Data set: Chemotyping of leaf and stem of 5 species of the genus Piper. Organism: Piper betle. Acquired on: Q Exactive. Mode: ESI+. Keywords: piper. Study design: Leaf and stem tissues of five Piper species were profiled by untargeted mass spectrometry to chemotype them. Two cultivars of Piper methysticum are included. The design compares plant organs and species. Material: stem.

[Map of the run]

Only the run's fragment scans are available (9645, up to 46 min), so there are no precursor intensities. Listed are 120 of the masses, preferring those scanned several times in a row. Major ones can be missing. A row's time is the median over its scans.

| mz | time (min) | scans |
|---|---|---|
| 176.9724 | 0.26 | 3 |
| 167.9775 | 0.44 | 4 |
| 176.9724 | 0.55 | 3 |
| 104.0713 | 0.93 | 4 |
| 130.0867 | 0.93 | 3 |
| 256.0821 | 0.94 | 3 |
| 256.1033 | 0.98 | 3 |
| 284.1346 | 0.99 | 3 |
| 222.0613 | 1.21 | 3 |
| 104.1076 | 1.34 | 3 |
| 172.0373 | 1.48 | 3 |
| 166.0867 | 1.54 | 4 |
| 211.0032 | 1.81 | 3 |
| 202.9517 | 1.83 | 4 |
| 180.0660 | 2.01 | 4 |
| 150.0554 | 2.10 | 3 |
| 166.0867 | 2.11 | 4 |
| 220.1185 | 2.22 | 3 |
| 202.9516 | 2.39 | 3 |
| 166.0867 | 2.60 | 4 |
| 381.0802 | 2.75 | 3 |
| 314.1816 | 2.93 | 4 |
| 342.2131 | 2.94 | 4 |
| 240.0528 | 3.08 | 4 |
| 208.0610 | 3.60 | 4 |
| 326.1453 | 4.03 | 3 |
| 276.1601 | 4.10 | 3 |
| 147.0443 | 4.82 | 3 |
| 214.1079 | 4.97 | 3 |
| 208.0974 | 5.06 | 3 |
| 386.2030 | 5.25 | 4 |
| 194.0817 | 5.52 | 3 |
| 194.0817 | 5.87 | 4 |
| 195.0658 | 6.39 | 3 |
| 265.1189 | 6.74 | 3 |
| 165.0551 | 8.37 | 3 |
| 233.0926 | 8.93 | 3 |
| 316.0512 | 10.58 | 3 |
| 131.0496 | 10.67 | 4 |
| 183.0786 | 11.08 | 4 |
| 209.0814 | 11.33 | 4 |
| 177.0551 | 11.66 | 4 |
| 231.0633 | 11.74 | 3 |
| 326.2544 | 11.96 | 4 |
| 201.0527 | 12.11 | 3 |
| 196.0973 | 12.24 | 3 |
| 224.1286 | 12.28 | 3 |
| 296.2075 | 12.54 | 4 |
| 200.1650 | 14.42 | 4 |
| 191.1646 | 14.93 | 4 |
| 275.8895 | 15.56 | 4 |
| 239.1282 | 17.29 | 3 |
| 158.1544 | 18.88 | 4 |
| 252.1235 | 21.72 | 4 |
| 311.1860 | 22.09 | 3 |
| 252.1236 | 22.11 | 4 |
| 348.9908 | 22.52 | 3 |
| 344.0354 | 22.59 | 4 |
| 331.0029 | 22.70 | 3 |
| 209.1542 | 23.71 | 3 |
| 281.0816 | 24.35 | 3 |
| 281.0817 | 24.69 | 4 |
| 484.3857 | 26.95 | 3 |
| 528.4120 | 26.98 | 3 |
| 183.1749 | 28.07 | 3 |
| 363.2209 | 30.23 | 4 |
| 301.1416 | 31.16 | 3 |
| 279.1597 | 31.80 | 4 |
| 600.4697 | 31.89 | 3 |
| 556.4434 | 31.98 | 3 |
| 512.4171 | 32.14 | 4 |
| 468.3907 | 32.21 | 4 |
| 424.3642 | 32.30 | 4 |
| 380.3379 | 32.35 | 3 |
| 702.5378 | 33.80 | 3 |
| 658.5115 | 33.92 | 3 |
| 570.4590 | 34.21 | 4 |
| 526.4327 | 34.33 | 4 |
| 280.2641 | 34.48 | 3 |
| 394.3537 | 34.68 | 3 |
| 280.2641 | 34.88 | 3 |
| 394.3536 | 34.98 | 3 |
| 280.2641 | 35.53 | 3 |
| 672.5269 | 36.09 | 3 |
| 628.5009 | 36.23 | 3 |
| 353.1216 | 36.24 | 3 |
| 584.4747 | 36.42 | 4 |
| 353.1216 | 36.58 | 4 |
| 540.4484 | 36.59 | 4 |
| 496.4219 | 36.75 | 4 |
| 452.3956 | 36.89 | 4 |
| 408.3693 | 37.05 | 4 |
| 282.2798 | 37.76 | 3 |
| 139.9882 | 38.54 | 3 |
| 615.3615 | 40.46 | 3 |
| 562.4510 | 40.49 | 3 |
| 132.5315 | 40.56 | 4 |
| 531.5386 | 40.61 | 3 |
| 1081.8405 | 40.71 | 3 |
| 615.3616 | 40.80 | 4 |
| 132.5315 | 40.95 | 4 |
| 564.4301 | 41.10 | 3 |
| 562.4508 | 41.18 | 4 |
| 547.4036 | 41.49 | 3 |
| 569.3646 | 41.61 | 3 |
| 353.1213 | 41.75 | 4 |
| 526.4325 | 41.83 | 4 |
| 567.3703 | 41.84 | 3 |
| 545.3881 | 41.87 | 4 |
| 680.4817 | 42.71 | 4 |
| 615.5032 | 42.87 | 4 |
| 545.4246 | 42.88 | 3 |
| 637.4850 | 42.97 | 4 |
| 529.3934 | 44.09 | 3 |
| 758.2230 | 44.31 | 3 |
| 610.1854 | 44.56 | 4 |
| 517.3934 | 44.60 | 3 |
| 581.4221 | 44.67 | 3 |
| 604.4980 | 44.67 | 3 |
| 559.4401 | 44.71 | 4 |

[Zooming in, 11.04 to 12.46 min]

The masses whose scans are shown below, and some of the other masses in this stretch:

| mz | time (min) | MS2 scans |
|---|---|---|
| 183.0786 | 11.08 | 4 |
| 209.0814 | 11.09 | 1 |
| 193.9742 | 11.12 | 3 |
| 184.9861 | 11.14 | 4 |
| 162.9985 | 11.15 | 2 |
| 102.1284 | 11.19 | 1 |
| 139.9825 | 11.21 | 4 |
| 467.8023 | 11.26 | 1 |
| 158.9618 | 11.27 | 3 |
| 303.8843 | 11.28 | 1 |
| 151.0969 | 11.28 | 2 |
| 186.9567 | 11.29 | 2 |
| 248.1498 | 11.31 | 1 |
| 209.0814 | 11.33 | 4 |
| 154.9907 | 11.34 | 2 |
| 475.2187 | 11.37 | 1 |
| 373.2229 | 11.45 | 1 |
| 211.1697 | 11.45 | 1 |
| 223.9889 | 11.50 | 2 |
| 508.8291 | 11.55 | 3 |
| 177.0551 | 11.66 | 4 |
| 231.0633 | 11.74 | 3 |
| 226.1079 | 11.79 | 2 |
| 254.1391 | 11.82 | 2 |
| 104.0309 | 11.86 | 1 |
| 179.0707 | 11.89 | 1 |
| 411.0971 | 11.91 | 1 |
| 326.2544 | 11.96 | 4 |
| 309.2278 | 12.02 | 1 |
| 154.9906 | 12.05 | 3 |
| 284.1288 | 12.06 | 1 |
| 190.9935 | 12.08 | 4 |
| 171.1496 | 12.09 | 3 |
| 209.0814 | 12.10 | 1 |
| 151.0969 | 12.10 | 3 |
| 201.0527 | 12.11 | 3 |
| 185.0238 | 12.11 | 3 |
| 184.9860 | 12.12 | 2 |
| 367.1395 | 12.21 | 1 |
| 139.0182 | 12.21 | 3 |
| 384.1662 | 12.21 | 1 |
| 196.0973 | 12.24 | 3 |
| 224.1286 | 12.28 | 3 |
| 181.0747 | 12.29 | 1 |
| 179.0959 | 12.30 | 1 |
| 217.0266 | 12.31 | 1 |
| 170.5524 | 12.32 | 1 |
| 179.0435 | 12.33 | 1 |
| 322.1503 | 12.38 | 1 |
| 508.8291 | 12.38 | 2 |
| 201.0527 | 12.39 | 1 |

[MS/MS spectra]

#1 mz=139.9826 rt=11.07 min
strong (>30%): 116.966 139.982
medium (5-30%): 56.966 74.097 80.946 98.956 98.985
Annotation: Reads as inorganic or metal-containing ion.

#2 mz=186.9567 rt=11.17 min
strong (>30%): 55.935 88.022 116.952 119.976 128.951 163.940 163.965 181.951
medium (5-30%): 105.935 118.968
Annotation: Reads as inorganic or metal-containing ion.

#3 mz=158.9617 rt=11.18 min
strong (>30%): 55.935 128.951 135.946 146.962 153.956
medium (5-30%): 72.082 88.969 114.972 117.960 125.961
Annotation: Reads as salt cluster ion.

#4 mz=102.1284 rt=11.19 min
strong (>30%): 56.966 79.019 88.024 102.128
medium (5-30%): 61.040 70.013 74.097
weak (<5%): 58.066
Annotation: Tentative composition C6H16N+. The call may need more than this one scan. Some main peaks are unassigned, so the spectrum may be mixed.

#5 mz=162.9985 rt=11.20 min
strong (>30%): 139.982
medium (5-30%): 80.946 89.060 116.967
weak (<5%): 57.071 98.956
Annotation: Reads as inorganic or metal-containing ion.

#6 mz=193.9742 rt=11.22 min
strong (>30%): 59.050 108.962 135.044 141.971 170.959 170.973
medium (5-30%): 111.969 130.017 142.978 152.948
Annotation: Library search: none. No formula scored well.

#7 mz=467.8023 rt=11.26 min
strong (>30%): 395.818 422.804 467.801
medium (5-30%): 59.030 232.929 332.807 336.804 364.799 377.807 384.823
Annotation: Reads as inorganic or metal-containing ion.

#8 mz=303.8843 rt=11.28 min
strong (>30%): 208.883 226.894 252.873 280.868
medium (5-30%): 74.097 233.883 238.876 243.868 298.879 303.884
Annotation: Reads as inorganic or metal-containing ion.

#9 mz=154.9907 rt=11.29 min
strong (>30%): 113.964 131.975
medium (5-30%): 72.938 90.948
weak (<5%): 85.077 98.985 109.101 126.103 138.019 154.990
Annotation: Reads as inorganic or metal-containing ion.

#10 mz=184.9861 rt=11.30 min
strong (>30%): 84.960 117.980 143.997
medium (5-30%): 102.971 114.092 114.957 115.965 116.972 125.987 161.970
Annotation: Reads as inorganic or metal-containing ion.

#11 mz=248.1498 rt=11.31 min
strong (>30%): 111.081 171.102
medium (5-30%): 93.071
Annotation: Ion C11H22NO5+, likely [M+NH4]+ of C11H18O5; structure open.
Peak assignments: m/z 93.071 C7H9+; m/z 111.081 C7H11O+ (loss of C4H11NO4); m/z 171.102 C9H15O3+ (loss of C2H7NO2)
Candidates for C11H18O5 [M+NH4]+, with the chance of each: [(2S,3R,6S)-3-acetyloxy-6-methyloxan-2-yl]methyl acetate, CC(=O)OCC1OC(C)CCC1OC(C)=O: 6%; CC(=O)OC1CC(C)OC(C)C1OC(C)=O (in silico): 3%; [(2S,4R)-4-acetyloxy-6-methyloxan-2-yl]methyl acetate, CC(=O)OCC1CC(OC(C)=O)CC(C)O1: 3%; none of these: 88%

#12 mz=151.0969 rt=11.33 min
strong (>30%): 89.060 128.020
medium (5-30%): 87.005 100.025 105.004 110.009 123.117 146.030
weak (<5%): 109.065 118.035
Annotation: Likely Triethylene glycol, OCCOCCOCCO (C6H14O4, [M+H]+). Some main peaks are unassigned, so the spectrum may be mixed.

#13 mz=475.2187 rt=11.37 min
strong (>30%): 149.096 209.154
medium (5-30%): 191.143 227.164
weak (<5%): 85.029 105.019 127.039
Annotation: Composition C22H35O11+; not identified further.
Peak assignments: m/z 149.096 C10H13O+; m/z 191.143 C13H19O+; m/z 209.154 C13H21O2+; m/z 227.164 C13H23O3+

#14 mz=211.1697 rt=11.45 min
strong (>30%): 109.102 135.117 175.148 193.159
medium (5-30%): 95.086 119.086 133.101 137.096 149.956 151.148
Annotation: Composition C13H23O2+; not identified further. May be an in-source fragment.
Peak assignments: m/z 95.086 C7H11+ (loss of C6H12O2); m/z 109.102 C8H13+ (loss of C5H10O2); m/z 133.101 C10H13+; m/z 135.117 C10H15+ (loss of C3H8O2); m/z 137.096 C9H13O+ (loss of C4H10O); m/z 151.148 C11H19+ (loss of C2H4O2); m/z 175.148 C13H19+ (loss of 2 H2O); m/z 193.159 C13H21O+ (loss of H2O)

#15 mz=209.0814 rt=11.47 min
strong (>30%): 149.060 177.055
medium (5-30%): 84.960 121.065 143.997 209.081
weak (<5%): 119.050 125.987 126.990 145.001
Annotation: Composition C11H13O4+; not identified further.
Peak assignments: m/z 121.065 C8H9O+ (loss of C3H4O3); m/z 149.060 C9H9O2+ (loss of C2H4O2); m/z 177.055 C10H9O3+ (loss of CH4O); m/z 209.081 precursor

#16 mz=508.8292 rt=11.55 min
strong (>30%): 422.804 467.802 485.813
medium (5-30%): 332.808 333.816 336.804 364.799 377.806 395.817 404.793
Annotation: Reads as inorganic or metal-containing ion.

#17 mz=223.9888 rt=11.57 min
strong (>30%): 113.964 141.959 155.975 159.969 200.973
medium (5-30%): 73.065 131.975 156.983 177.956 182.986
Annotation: Reads as inorganic or metal-containing ion.

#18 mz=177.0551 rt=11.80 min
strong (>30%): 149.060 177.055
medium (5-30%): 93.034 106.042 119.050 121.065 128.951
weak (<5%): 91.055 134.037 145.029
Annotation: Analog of 4-Methylcoumarin (Cc1cc(=O)oc2ccccc12); mass difference +15.9949, +O. Likely C10H8O3, observed as [M+H]+. Reads as an extra oxygen (hydroxylated or oxidized form). The formula is firmer than the structure.
Peak assignments: m/z 91.055 C7H7+ (loss of C3H2O3); m/z 119.050 C8H7O+ (loss of C2H2O2); m/z 121.065 C8H9O+ (loss of C2O2); m/z 149.060 C9H9O2+ (loss of CO); m/z 177.055 precursor

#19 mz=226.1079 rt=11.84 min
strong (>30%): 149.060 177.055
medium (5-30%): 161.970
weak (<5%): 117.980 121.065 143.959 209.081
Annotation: Ion C11H16NO4+, likely [M+NH4]+ of C11H12O4; structure open.
Peak assignments: m/z 121.065 C8H9O+ (loss of C3H7NO3); m/z 149.060 C9H9O2+ (loss of C2H7NO2); m/z 177.055 C10H9O3+; m/z 209.081 C11H13O4+ (loss of NH3)

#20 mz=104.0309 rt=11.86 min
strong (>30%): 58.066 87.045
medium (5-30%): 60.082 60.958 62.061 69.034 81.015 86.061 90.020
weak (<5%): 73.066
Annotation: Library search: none. No formula scored well.

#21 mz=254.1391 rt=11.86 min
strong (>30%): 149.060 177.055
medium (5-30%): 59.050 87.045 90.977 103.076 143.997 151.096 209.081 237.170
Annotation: Tentative composition C13H20NO4+.
Peak assignments: m/z 59.050 C3H7O+ (loss of C10H13NO3); m/z 87.045 C4H7O2+ (loss of C9H13NO2); m/z 103.076 C5H11O2+ (loss of C8H9NO2); m/z 149.060 C9H9O2+ (loss of C4H11NO2); m/z 151.096 C6H15O4+ (loss of C7H5N); m/z 177.055 C10H9O3+; m/z 209.081 C11H13O4+ (loss of C2H7N)

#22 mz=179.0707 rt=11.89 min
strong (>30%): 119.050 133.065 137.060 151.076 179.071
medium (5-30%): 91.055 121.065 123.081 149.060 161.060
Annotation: Level 3: related to the [M+H-H2O]+ ion of 7,8-dihydroxy-3,5,7-trimethyl-8H-isochromen-6-one, CC1=CC2=C(C)C(=O)C(C)(O)C(O)C2=CO1, with -C2H2 (-26.0157 Da). Ion formula C10H11O3+. The link is tentative.
Peak assignments: m/z 91.055 C7H7+ (loss of C3H4O3); m/z 119.050 C8H7O+ (loss of C2H4O2); m/z 121.065 C8H9O+ (loss of C2H2O2); m/z 123.081 C8H11O+ (loss of C2O2); m/z 133.065 C9H9O+ (loss of CH2O2); m/z 137.060 C8H9O2+ (loss of C2H2O); m/z 149.060 C9H9O2+ (loss of CH2O); m/z 151.076 C9H11O2+ (loss of CO); m/z 161.060 C10H9O2+ (loss of H2O); m/z 179.071 precursor

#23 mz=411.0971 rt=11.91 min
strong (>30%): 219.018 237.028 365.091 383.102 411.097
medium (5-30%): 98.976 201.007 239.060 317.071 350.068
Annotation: Reads as metal adduct ion.

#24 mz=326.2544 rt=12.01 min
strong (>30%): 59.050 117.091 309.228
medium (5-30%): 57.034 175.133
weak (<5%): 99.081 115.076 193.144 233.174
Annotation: Likely PPG (5), CC(O)COC(C)COC(C)COC(C)COC(C)CO (C15H32O6, [M+NH4]+).
Peak assignments: m/z 57.034 C3H5O+; m/z 59.050 C3H7O+; m/z 117.091 C6H13O2+; m/z 175.133 C9H19O3+; m/z 193.144 C9H21O4+ (loss of C6H15NO2); m/z 309.228 C15H33O6+ (loss of NH3)
Candidates for C15H32O6 [M+NH4]+, with the chance of each: PPG (5), CC(O)COC(C)COC(C)COC(C)COC(C)CO: 70%; OCCCOCCCOCCCOCCCOCCCO: 9%; CC(O)COCC(C)OC(C)COCC(C)OC(C)CO: 3%; none of these: 18%

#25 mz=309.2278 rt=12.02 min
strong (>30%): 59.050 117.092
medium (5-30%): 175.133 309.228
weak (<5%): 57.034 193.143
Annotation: Elutes with scan 24, and together they fit one molecule, C15H32O6, as [M+NH4]+ there and [M+H]+ here. So this ion is probably C15H33O6+.
Peak assignments: m/z 57.034 C3H5O+; m/z 59.050 C3H7O+; m/z 117.092 C6H13O2+ (loss of C9H20O4); m/z 175.133 C9H19O3+ (loss of C6H14O3); m/z 309.228 precursor
Candidates for C15H32O6 [M+H]+, with the chance of each: PPG (5), CC(O)COC(C)COC(C)COC(C)COC(C)CO: 28%; CC(O)COCC(C)OC(C)COCC(C)OC(C)CO: 8%; CC(O)COC(C)COCC(C)OCC(C)OCC(C)O: 4%; OCCCOCCCOCCCOCCCOCCCO: 3%; none of these: 57%

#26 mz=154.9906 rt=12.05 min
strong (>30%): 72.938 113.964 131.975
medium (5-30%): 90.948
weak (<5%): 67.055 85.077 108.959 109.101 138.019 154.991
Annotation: Reads as inorganic or metal-containing ion.

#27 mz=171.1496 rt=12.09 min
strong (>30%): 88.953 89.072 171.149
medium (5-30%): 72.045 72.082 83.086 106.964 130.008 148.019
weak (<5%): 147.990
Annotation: Composition C9H19N2O+; not identified further.
Peak assignments: m/z 72.045 C3H6NO+ (loss of C6H13N); m/z 72.082 C4H10N+ (loss of C5H9NO); m/z 83.086 C6H11+ (loss of C3H8N2O); m/z 89.072 C3H9N2O+ (loss of C6H10); m/z 171.149 precursor

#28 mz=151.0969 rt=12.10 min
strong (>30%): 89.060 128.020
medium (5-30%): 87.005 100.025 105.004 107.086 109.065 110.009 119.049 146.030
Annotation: Likely Triethylene glycol, OCCOCCOCCO (C6H14O4, [M+H]+).

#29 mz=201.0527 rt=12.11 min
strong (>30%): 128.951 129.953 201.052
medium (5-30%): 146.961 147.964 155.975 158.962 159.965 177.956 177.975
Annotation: Composition C10H10NaO3+; not identified further. Another ion of the same compound would help confirm this. Some main peaks are unassigned, so the spectrum may be mixed.

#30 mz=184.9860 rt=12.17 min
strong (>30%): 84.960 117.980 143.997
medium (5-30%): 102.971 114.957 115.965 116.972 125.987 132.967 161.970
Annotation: Reads as inorganic or metal-containing ion.

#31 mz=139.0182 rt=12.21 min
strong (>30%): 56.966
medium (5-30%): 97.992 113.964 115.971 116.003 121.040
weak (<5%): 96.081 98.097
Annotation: Likely calcium adduct ion: CaC4H7N2O+.

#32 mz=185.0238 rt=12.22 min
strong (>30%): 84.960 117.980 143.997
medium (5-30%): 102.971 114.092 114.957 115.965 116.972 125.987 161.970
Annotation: Reads as inorganic or metal-containing ion.

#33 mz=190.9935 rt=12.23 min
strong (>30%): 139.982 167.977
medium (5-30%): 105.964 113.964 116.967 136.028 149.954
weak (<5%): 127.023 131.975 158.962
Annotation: Reads as inorganic or metal-containing ion.

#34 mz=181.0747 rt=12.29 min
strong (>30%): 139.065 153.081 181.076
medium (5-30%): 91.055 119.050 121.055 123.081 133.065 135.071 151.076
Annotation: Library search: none. No formula scored well. Low-mass fragments fit 151.076 C9H11O2+, 123.081 C8H11O+, 91.055 C7H7+. Commonly read as 91.055 (benzyl or tropylium), though other structures fit.

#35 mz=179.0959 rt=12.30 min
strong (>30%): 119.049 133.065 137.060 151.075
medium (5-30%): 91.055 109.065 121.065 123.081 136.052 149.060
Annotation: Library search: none. No formula scored well. Low-mass fragments fit 123.081 C8H11O+, 121.065 C8H9O+, 109.065 C7H9O+.

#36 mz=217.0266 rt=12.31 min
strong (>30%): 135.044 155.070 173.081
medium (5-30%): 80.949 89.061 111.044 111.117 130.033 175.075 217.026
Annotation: Tentative composition C10H10KO3+. Another ion of the same compound would help confirm this.

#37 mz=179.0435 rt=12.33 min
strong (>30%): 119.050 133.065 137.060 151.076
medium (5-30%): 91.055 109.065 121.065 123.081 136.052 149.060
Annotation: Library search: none. No formula scored well.

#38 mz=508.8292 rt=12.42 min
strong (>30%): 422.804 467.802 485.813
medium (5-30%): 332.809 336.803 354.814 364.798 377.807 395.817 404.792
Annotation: Reads as inorganic or metal-containing ion.

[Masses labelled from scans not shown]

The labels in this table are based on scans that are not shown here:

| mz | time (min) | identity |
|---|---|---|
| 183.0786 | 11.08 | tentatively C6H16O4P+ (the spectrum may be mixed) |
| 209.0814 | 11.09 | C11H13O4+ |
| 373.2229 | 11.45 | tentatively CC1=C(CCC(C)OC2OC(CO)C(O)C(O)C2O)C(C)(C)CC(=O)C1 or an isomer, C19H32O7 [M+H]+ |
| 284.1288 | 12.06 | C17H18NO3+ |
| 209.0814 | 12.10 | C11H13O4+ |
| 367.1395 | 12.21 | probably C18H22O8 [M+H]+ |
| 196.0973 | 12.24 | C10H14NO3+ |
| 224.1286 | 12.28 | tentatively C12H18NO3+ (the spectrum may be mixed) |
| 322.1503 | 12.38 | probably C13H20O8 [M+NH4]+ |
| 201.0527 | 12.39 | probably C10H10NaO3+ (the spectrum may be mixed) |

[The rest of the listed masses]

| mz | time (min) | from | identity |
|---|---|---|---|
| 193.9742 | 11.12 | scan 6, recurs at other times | no label (perhaps background, or a peak's tail) |
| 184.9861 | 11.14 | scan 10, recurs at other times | probably an inorganic or metal-containing ion (perhaps background, or a peak's tail) |
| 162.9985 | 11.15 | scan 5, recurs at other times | probably an inorganic or metal-containing ion (perhaps background, or a peak's tail) |
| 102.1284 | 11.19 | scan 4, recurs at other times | tentatively C6H16N+ (the spectrum may be mixed) (perhaps background, or a peak's tail) |
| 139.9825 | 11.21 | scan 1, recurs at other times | probably an inorganic or metal-containing ion (perhaps background, or a peak's tail) |
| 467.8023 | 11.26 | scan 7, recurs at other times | probably an inorganic or metal-containing ion (perhaps background, or a peak's tail) |
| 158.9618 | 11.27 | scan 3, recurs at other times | probably a salt cluster ion (perhaps background, or a peak's tail) |
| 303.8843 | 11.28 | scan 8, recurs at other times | probably an inorganic or metal-containing ion (perhaps background, or a peak's tail) |
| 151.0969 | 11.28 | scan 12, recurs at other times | likely Triethylene glycol, C6H14O4 [M+H]+ (the spectrum may be mixed), usually a lab contaminant (perhaps background, or a peak's tail) |
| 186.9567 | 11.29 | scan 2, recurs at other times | probably an inorganic or metal-containing ion (perhaps background, or a peak's tail) |
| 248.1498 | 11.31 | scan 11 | probably C11H18O5 [M+NH4]+ |
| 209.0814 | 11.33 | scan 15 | C11H13O4+ |
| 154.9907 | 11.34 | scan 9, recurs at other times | probably an inorganic or metal-containing ion (perhaps background, or a peak's tail) |
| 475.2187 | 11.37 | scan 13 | C22H35O11+ |
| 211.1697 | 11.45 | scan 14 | C13H23O2+ |
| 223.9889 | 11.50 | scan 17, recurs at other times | probably an inorganic or metal-containing ion (perhaps background, or a peak's tail) |
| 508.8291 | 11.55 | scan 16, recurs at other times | probably an inorganic or metal-containing ion (perhaps background, or a peak's tail) |
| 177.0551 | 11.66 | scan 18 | probably C10H8O3 [M+H]+ |
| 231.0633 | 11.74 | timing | probably [M+Na]+ of the molecule that gives 226.1079 (C11H12O4) |
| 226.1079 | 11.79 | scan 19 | probably C11H12O4 [M+NH4]+ |
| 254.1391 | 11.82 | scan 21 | tentatively C13H20NO4+ |
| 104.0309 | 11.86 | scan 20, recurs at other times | no label (perhaps background, or a peak's tail) |
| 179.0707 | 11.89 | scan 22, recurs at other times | C10H11O3+ (perhaps background, or a peak's tail) |
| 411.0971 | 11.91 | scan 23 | probably a metal adduct ion |
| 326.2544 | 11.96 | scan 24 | likely PPG (5), C15H32O6 [M+NH4]+, usually a lab contaminant |
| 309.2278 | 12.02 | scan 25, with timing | probably [M+H]+ of the molecule that gives 326.2544 (likely PPG (5)), usually a lab contaminant |
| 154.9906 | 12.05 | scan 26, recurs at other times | probably an inorganic or metal-containing ion (perhaps background, or a peak's tail) |
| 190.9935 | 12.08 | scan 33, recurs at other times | probably an inorganic or metal-containing ion (perhaps background, or a peak's tail) |
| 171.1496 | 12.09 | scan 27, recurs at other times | C9H19N2O+ (perhaps background, or a peak's tail) |
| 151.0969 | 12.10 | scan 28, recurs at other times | likely Triethylene glycol, C6H14O4 [M+H]+, usually a lab contaminant (perhaps background, or a peak's tail) |
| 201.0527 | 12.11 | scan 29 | probably C10H10NaO3+ (the spectrum may be mixed) |
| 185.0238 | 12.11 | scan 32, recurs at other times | probably an inorganic or metal-containing ion (perhaps background, or a peak's tail) |
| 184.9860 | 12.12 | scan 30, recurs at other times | probably an inorganic or metal-containing ion (perhaps background, or a peak's tail) |
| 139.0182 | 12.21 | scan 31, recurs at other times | probably a calcium adduct ion (perhaps background, or a peak's tail) |
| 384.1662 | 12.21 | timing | probably [M+NH4]+ of the molecule that gives 367.1395 (C18H22O8) |
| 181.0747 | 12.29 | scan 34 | no label |
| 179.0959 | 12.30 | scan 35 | no label |
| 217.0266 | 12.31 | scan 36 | tentatively C10H10KO3+ |
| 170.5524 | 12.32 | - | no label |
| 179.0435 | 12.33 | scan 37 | no label |
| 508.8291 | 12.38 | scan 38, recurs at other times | probably an inorganic or metal-containing ion (perhaps background, or a peak's tail) |

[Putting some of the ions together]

- At 11.79 min, 2 masses probably come from one molecule, C11H12O4: 226.1079 [M+NH4]+ and 231.0633 [M+Na]+.
- At 11.96 min, 2 masses probably come from one molecule, likely PPG (5) (C15H32O6), usually a lab contaminant: 326.2544 [M+NH4]+ and 309.2278 [M+H]+.
- At 12.21 min, 2 masses probably come from one molecule, C18H22O8: 367.1395 [M+H]+ and 384.1662 [M+NH4]+.